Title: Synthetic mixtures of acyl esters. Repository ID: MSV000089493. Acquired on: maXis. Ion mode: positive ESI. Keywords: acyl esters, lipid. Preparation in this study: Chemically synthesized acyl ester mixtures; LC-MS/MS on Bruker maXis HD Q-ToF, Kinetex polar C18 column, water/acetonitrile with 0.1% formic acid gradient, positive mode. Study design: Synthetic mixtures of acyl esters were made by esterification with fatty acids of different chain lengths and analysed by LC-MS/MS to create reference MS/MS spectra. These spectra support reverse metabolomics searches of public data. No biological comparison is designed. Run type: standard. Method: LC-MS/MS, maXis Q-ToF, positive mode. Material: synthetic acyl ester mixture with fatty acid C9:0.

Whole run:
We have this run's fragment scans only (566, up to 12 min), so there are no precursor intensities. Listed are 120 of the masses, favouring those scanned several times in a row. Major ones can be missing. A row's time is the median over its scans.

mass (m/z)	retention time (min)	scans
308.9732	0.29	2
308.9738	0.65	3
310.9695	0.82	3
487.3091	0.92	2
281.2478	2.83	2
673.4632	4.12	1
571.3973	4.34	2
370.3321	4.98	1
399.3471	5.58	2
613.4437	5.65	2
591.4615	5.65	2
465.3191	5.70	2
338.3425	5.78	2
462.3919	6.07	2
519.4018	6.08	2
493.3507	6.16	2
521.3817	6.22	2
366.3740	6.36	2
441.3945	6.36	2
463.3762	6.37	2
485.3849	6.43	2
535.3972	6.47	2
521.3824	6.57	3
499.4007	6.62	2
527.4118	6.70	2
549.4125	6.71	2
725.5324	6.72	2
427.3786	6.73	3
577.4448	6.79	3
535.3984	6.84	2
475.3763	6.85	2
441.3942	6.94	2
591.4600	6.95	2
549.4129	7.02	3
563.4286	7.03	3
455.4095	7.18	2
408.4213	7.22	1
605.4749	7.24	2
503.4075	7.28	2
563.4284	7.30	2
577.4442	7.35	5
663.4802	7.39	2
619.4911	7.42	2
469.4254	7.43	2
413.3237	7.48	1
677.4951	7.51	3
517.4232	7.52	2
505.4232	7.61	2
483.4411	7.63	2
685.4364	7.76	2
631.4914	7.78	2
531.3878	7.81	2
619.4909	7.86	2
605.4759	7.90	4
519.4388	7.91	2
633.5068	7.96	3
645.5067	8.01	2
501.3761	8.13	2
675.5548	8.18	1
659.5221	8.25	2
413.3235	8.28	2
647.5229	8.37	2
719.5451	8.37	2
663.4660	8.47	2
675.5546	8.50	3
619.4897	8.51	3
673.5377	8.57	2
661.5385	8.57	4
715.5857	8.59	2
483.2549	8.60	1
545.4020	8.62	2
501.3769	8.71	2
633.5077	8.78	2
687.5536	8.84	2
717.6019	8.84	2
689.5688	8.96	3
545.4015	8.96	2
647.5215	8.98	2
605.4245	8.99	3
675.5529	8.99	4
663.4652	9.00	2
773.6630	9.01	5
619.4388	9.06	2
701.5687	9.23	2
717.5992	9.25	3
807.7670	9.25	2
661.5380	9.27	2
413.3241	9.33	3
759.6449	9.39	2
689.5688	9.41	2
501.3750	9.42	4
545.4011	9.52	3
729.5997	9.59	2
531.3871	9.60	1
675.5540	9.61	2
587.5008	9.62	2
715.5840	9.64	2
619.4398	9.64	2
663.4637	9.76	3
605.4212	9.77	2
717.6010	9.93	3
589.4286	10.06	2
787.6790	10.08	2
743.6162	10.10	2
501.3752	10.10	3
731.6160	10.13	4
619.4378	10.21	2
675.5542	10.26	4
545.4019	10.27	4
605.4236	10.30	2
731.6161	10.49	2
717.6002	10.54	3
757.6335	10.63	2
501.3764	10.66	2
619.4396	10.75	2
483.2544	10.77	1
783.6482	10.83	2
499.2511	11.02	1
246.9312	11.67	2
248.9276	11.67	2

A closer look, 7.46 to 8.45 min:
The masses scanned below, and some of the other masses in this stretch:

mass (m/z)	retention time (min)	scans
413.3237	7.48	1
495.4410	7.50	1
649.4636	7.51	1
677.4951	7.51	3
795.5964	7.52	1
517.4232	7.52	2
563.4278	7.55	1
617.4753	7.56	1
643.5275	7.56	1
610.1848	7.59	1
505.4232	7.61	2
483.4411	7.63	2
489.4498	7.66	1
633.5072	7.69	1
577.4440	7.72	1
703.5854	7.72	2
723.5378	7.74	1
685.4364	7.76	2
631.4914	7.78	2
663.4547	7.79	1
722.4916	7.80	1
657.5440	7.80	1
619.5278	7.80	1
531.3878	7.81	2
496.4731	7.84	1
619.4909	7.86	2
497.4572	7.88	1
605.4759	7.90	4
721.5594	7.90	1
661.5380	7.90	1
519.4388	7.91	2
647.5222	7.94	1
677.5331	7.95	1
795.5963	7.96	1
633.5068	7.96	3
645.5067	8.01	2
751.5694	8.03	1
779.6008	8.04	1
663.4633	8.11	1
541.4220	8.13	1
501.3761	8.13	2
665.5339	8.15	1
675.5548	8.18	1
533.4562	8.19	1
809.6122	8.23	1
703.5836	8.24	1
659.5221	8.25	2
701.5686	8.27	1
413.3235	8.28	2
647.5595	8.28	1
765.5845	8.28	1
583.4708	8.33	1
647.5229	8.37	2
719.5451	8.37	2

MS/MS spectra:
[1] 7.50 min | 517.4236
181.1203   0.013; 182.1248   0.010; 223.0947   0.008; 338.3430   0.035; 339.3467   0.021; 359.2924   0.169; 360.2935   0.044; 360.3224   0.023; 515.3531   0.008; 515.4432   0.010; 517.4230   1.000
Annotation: C31H58NaO4+; most likely C31H58O4 as [M+Na]+. No structure assigned. This ion alone may not settle the call.
Fragment ions: 181.1203: C9H18NaO2+; 223.0947: C10H16NaO4+; 359.2924: C22H40NaO2+ (C9H18O2 lost); 517.4230: precursor

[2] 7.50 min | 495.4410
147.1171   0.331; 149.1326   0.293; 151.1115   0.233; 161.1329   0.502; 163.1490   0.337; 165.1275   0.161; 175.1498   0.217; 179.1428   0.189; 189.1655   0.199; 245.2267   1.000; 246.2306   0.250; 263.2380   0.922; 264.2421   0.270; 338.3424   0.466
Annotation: Comes out with scan 1, and the two masses fit one molecule, C31H58O4, as [M+Na]+ there and [M+H]+ here. So this ion is probably C31H59O4+.
Fragment ions: 147.1171: C11H15+; 149.1326: C11H17+; 151.1115: C10H15O+; 161.1329: C12H17+; 163.1490: C12H19+; 165.1275: C11H17O+; 179.1428: C12H19O+; 245.2267: C18H29+

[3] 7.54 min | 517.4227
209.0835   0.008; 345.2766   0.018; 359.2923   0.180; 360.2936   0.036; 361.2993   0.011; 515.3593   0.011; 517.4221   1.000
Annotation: C31H58NaO4+; most likely C31H58O4 as [M+Na]+. No structure assigned. This ion alone may not settle the call.
Fragment ions: 345.2766: C21H38NaO2+ (C10H20O2 lost); 359.2923: C22H40NaO2+ (C9H18O2 lost); 517.4221: precursor

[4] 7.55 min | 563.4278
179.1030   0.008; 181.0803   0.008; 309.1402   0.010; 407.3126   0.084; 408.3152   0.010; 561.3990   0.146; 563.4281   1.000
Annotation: Ion formula probably C32H60NaO6+. A better scan would help confirm this.

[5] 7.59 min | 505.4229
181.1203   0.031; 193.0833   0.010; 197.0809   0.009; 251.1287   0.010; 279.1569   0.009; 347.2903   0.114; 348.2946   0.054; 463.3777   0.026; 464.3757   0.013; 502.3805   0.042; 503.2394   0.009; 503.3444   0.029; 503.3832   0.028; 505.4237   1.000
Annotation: Composition C30H58NaO4+; not identified further. This ion alone may not settle the call.

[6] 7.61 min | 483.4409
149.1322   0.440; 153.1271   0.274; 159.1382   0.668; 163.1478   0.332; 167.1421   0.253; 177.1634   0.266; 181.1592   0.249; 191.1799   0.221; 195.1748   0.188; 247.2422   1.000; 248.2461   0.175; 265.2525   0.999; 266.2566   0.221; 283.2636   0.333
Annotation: C30H59O4+; most likely C30H58O4 as [M+H]+. No structure assigned.
Fragment ions: 149.1322: C11H17+; 153.1271: C10H17O+; 159.1382: C9H19O2+; 163.1478: C12H19+; 167.1421: C11H19O+; 177.1634: C13H21+; 181.1592: C12H21O+; 191.1799: C14H23+; 195.1748: C13H23O+; 247.2422: C18H31+; 265.2525: C18H33O+; 283.2636: C18H35O2+

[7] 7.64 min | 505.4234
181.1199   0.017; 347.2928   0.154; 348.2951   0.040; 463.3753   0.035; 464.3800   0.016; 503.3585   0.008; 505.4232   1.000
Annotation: Elutes with scan 6, and the two masses fit one molecule, C30H58O4, as [M+H]+ there and [M+Na]+ here. So this ion is probably C30H58NaO4+.
Possible structures for C30H58O4 [M+Na]+ (probability): 2-hydroxy docosanoic acid-C9:0, CCCCCCCCCCCCCCCCCCCC(OC(=O)CCCCCCCC)C(=O)O (0.11); 9-nonanoyloxyhenicosanoic acid, CCCCCCCCCCCCC(CCCCCCCC(=O)O)OC(=O)CCCCCCCC (0.09); CCCCCCCCCCCC(CCCCCCCCC(=O)O)OC(=O)CCCCCCCC (in silico) (0.03); something else (0.77)
Fragment ions: 181.1199: C9H18NaO2+; 347.2928: C21H40NaO2+ (C9H18O2 lost); 463.3753: C27H52NaO4+ (C3H6 lost); 505.4232: precursor

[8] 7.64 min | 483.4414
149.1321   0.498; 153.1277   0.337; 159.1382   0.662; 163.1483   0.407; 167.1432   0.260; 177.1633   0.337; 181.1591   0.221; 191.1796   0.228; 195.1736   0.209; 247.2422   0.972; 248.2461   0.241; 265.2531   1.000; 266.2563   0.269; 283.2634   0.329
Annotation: C30H59O4+; most likely C30H58O4 as [M+H]+. No structure assigned.
Fragment ions: 149.1321: C11H17+; 153.1277: C10H17O+; 159.1382: C9H19O2+; 163.1483: C12H19+; 167.1432: C11H19O+; 177.1633: C13H21+; 181.1591: C12H21O+; 191.1796: C14H23+; 195.1736: C13H23O+; 247.2422: C18H31+; 265.2531: C18H33O+; 283.2634: C18H35O2+

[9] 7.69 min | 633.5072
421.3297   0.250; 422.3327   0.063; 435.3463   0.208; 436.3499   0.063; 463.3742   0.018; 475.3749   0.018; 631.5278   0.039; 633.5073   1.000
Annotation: Ion formula probably C37H70NaO6+.
Fragment ions: 435.3463: C27H47O4+; 463.3742: C27H52NaO4+ (C10H18O2 lost); 475.3749: C28H52NaO4+ (C9H18O2 lost); 633.5073: precursor

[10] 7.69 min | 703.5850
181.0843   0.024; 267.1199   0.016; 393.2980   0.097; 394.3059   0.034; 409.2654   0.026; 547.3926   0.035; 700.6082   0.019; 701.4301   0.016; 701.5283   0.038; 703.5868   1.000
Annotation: Ion formula probably C42H80NaO6+. This ion alone may not settle the call.
Fragment ions: 181.0843: C8H14NaO3+; 267.1199: C12H20NaO5+; 393.2980: C22H42NaO4+; 703.5868: precursor

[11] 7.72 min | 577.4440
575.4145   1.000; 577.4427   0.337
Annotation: Ion formula probably C33H62NaO6+. A better scan would help confirm this. Much of the strong signal is not assigned to this ion.

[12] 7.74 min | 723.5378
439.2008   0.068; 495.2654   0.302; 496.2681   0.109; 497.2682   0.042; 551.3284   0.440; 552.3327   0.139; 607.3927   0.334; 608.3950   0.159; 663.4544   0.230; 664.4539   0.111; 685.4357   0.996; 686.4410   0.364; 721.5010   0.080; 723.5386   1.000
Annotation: Ion formula probably C39H77N2NaO6P+. Much of the strong signal is not assigned to this ion.

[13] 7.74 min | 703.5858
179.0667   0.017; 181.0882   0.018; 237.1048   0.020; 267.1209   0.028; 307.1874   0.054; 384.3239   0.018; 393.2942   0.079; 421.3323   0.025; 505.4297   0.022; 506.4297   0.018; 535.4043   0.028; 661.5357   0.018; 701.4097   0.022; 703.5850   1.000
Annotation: Ion formula probably C42H80NaO6+. A better scan would help confirm this.

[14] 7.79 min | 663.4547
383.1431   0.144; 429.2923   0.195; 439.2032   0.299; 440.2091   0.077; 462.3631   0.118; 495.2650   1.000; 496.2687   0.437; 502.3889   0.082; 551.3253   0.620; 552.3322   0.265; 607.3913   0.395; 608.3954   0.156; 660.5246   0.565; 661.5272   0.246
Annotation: Likely Tris(2,4-di-tert-butylphenyl)phosphate, CC(C)(C)c1ccc(OP(=O)(Oc2ccc(C(C)(C)C)cc2C(C)(C)C)Oc2ccc(C(C)(C)C)cc2C(C)(C)C)c(C(C)(C)C)c1 (C42H63O4P, [M+H]+).

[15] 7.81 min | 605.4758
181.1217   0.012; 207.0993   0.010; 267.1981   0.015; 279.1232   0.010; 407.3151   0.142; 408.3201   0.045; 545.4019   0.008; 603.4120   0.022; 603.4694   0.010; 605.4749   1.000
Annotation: Ion formula probably C35H66NaO6+.
Fragment ions: 181.1217: C11H17O2+; 207.0993: C10H16NaO3+; 407.3151: C25H43O4+

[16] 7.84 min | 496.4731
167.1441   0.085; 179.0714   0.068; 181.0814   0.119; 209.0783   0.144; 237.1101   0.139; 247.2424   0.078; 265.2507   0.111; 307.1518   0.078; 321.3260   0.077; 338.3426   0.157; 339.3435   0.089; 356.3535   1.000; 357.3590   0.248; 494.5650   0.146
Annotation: Composition C31H62NO3+; not identified further.
Fragment ions: 247.2424: C18H31+; 338.3426: C22H44NO+ (C9H18O2 lost); 356.3535: C22H46NO2+ (C9H16O lost)

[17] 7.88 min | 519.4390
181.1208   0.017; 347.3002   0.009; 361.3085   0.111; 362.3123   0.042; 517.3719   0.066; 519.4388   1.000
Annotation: Likely CCCCCCCCCCCCCCCCCCCC(OC(=O)CCCCCCCCC)C(=O)O or a close isomer (C31H60O4, [M+Na]+). This ion alone may not settle the call.
Fragment ions: 181.1208: C9H18NaO2+; 361.3085: C22H42NaO2+ (C9H18O2 lost); 519.4388: precursor

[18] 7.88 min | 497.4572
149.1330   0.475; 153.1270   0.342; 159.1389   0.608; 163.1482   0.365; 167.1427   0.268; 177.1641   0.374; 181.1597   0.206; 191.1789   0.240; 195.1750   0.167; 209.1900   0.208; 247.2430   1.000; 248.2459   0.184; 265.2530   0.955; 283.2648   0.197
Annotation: Elutes with scan 17, and the two masses fit one molecule, C31H60O4, as [M+Na]+ there and [M+H]+ here. C31H60O4, [M+H]+, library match (level 2). SMILES O(C(=O)CCCCCCCCC)C(CCCCCCCCCCCCCCCCCCC)C(=O)O Chain isomers are possible.
Fragment ions: 149.1330: C11H17+; 153.1270: C10H17O+; 163.1482: C12H19+; 167.1427: C11H19O+; 177.1641: C13H21+; 191.1789: C14H23+; 195.1750: C13H23O+; 209.1900: C14H25O+; 265.2530: C18H33O+

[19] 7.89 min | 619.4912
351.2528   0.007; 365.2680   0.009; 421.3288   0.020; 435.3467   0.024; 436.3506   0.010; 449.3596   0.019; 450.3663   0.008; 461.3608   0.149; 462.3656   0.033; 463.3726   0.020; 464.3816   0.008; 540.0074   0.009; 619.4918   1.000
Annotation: Ion formula probably C36H68NaO6+.
Fragment ions: 351.2528: C21H35O4+; 365.2680: C22H37O4+; 421.3288: C24H46NaO4+ (C12H22O2 lost); 435.3467: C27H47O4+; 449.3596: C26H50NaO4+ (C10H18O2 lost); 461.3608: C27H50NaO4+ (C9H18O2 lost); 619.4918: precursor

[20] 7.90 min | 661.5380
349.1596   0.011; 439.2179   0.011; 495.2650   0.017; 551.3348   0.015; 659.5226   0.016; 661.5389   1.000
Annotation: Ion formula probably C39H74NaO6+.

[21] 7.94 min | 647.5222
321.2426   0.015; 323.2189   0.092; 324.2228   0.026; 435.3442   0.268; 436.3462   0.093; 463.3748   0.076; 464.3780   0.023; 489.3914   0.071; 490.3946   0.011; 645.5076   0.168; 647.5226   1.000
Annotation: Ion formula probably C38H72NaO6+. A better scan would help confirm this.
Fragment ions: 321.2426: C20H33O3+; 323.2189: C17H32NaO4+; 435.3442: C25H48NaO4+; 463.3748: C27H52NaO4+ (C11H20O2 lost); 489.3914: C29H54NaO4+ (C9H18O2 lost); 647.5226: precursor

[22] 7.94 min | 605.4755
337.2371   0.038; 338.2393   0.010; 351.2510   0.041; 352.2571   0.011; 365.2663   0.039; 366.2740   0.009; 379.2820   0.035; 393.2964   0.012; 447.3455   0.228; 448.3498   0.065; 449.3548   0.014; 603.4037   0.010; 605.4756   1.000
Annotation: Ion formula probably C35H66NaO6+.
Fragment ions: 337.2371: C20H33O4+; 351.2510: C19H36NaO4+; 365.2663: C20H38NaO4+; 379.2820: C21H40NaO4+; 393.2964: C22H42NaO4+; 447.3455: C26H48NaO4+ (C9H18O2 lost); 605.4756: precursor

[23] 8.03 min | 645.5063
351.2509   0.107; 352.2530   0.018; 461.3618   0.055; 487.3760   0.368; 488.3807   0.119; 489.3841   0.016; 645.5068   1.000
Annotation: Ion formula probably C38H70NaO6+. A better scan would help confirm this.
Fragment ions: 351.2509: C19H36NaO4+; 461.3618: C29H49O4+; 487.3760: C29H52NaO4+ (C9H18O2 lost); 645.5068: precursor

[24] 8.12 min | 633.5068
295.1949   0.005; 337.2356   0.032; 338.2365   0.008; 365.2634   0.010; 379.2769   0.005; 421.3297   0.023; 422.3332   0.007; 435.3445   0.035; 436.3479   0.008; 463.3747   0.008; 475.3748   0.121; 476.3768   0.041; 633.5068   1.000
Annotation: Ion formula probably C37H70NaO6+.
Fragment ions: 337.2356: C18H34NaO4+; 435.3445: C25H48NaO4+ (C12H22O2 lost); 463.3747: C27H52NaO4+ (C10H18O2 lost); 475.3748: C28H52NaO4+ (C9H18O2 lost); 633.5068: precursor

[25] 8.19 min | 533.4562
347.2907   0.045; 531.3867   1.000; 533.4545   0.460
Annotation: Ion formula probably C32H62NaO4+. A better scan would help confirm this. Much of the strong signal is not assigned to this ion.

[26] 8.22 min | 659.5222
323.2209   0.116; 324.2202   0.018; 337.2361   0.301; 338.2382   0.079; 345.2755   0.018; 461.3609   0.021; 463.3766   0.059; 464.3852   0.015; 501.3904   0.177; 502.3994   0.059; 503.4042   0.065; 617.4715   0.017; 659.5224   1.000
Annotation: Ion formula probably C39H72NaO6+. A better scan would help confirm this.
Fragment ions: 323.2209: C19H31O4+; 337.2361: C18H34NaO4+; 345.2755: C21H38NaO2+; 501.3904: C30H54NaO4+ (C9H18O2 lost); 659.5224: precursor

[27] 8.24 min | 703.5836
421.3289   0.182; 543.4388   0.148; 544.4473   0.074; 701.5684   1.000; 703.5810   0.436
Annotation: Ion formula probably C42H80NaO6+. A better scan would help confirm this.

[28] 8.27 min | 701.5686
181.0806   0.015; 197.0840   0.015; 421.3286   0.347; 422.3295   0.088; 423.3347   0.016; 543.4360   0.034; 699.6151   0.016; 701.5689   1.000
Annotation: Ion formula probably C42H78NaO6+.
Fragment ions: 421.3286: C24H46NaO4+; 701.5689: precursor

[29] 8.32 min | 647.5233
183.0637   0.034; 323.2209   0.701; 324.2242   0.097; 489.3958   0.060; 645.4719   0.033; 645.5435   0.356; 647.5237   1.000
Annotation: Ion formula probably C38H72NaO6+.
Fragment ions: 183.0637: C7H12NaO4+; 323.2209: C19H31O4+; 647.5237: precursor

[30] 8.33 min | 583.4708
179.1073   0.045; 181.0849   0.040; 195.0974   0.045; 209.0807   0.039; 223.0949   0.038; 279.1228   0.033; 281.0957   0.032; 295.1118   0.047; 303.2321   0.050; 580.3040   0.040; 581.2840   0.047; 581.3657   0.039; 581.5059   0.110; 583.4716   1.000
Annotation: Ion formula probably C36H64NaO4+. A better scan would help confirm this.

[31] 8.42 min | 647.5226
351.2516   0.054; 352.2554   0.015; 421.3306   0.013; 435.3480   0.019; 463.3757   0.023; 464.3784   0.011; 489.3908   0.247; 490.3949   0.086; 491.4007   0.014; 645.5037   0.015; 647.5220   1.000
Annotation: Ion formula probably C38H72NaO6+.
Fragment ions: 351.2516: C19H36NaO4+; 421.3306: C26H45O4+; 435.3480: C27H47O4+; 463.3757: C27H52NaO4+ (C11H20O2 lost); 489.3908: C29H54NaO4+ (C9H18O2 lost); 647.5220: precursor

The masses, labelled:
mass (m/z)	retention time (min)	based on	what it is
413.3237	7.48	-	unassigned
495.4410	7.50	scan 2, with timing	probably [M+H]+ of the molecule that gives 517.4232 (C31H58O4)
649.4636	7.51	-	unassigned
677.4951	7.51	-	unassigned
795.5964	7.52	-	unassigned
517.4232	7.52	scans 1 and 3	probably C31H58O4 [M+Na]+
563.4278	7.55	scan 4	tentatively C32H60NaO6+
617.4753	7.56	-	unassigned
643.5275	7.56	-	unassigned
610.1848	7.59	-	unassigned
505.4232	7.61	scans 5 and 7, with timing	probably [M+Na]+ of the molecule that gives 483.4411 (C30H58O4)
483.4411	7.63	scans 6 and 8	probably C30H58O4 [M+H]+
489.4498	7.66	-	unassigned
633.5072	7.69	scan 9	tentatively C37H70NaO6+
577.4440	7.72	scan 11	tentatively C33H62NaO6+ (the spectrum may be mixed)
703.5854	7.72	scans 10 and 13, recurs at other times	tentatively C42H80NaO6+ (perhaps background, or a peak's tail)
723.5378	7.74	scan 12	tentatively C39H77N2NaO6P+ (the spectrum may be mixed)
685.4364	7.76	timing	probably [M+Na]+ of the molecule that gives 663.4547 (likely Tris(2,4-di-tert-butylphenyl)phosphate), usually a lab contaminant
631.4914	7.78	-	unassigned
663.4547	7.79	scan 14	likely Tris(2,4-di-tert-butylphenyl)phosphate, C42H63O4P [M+H]+, usually a lab contaminant
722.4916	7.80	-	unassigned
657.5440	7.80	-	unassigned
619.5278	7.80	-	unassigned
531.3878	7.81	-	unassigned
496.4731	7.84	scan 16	C31H62NO3+
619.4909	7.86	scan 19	tentatively C36H68NaO6+
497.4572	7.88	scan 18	putatively CCCCCCCCCCCCCCCCCCCC(OC(=O)CCCCCCCCC)C(=O)O or an isomer, C31H60O4 [M+H]+
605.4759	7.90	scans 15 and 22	tentatively C35H66NaO6+
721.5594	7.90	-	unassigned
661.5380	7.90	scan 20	tentatively C39H74NaO6+
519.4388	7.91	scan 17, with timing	probably [M+Na]+ of the molecule that gives 497.4572 (putatively CCCCCCCCCCCCCCCCCCCC(OC(=O)CCCCCCCCC)C(=O)O or an isomer)
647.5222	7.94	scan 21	tentatively C38H72NaO6+
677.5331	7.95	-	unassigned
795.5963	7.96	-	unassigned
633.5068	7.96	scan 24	tentatively C37H70NaO6+
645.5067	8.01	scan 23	tentatively C38H70NaO6+
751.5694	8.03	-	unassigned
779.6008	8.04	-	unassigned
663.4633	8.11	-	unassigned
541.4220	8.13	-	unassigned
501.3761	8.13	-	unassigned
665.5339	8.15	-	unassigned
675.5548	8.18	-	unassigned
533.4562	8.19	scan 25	tentatively C32H62NaO4+ (the spectrum may be mixed)
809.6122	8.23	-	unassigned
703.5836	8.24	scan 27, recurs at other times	tentatively C42H80NaO6+ (perhaps background, or a peak's tail)
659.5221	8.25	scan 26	tentatively C39H72NaO6+
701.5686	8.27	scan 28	tentatively C42H78NaO6+
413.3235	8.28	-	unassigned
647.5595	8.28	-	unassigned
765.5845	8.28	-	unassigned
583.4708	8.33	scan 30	tentatively C36H64NaO4+
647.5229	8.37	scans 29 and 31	tentatively C38H72NaO6+
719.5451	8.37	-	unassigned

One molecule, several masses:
- At 7.52 min, 2 masses probably come from one molecule, C31H58O4: 517.4232 [M+Na]+ and 495.4410 [M+H]+.
- At 7.63 min, 2 masses probably come from one molecule, C30H58O4: 483.4411 [M+H]+ and 505.4232 [M+Na]+.
- At 7.79 min, 2 masses probably come from one molecule, likely Tris(2,4-di-tert-butylphenyl)phosphate (C42H63O4P), usually a lab contaminant: 663.4547 [M+H]+ and 685.4364 [M+Na]+.
- At 7.88 min, 2 masses probably come from one molecule, putatively CCCCCCCCCCCCCCCCCCCC(OC(=O)CCCCCCCCC)C(=O)O or an isomer (C31H60O4): 497.4572 [M+H]+ and 519.4388 [M+Na]+.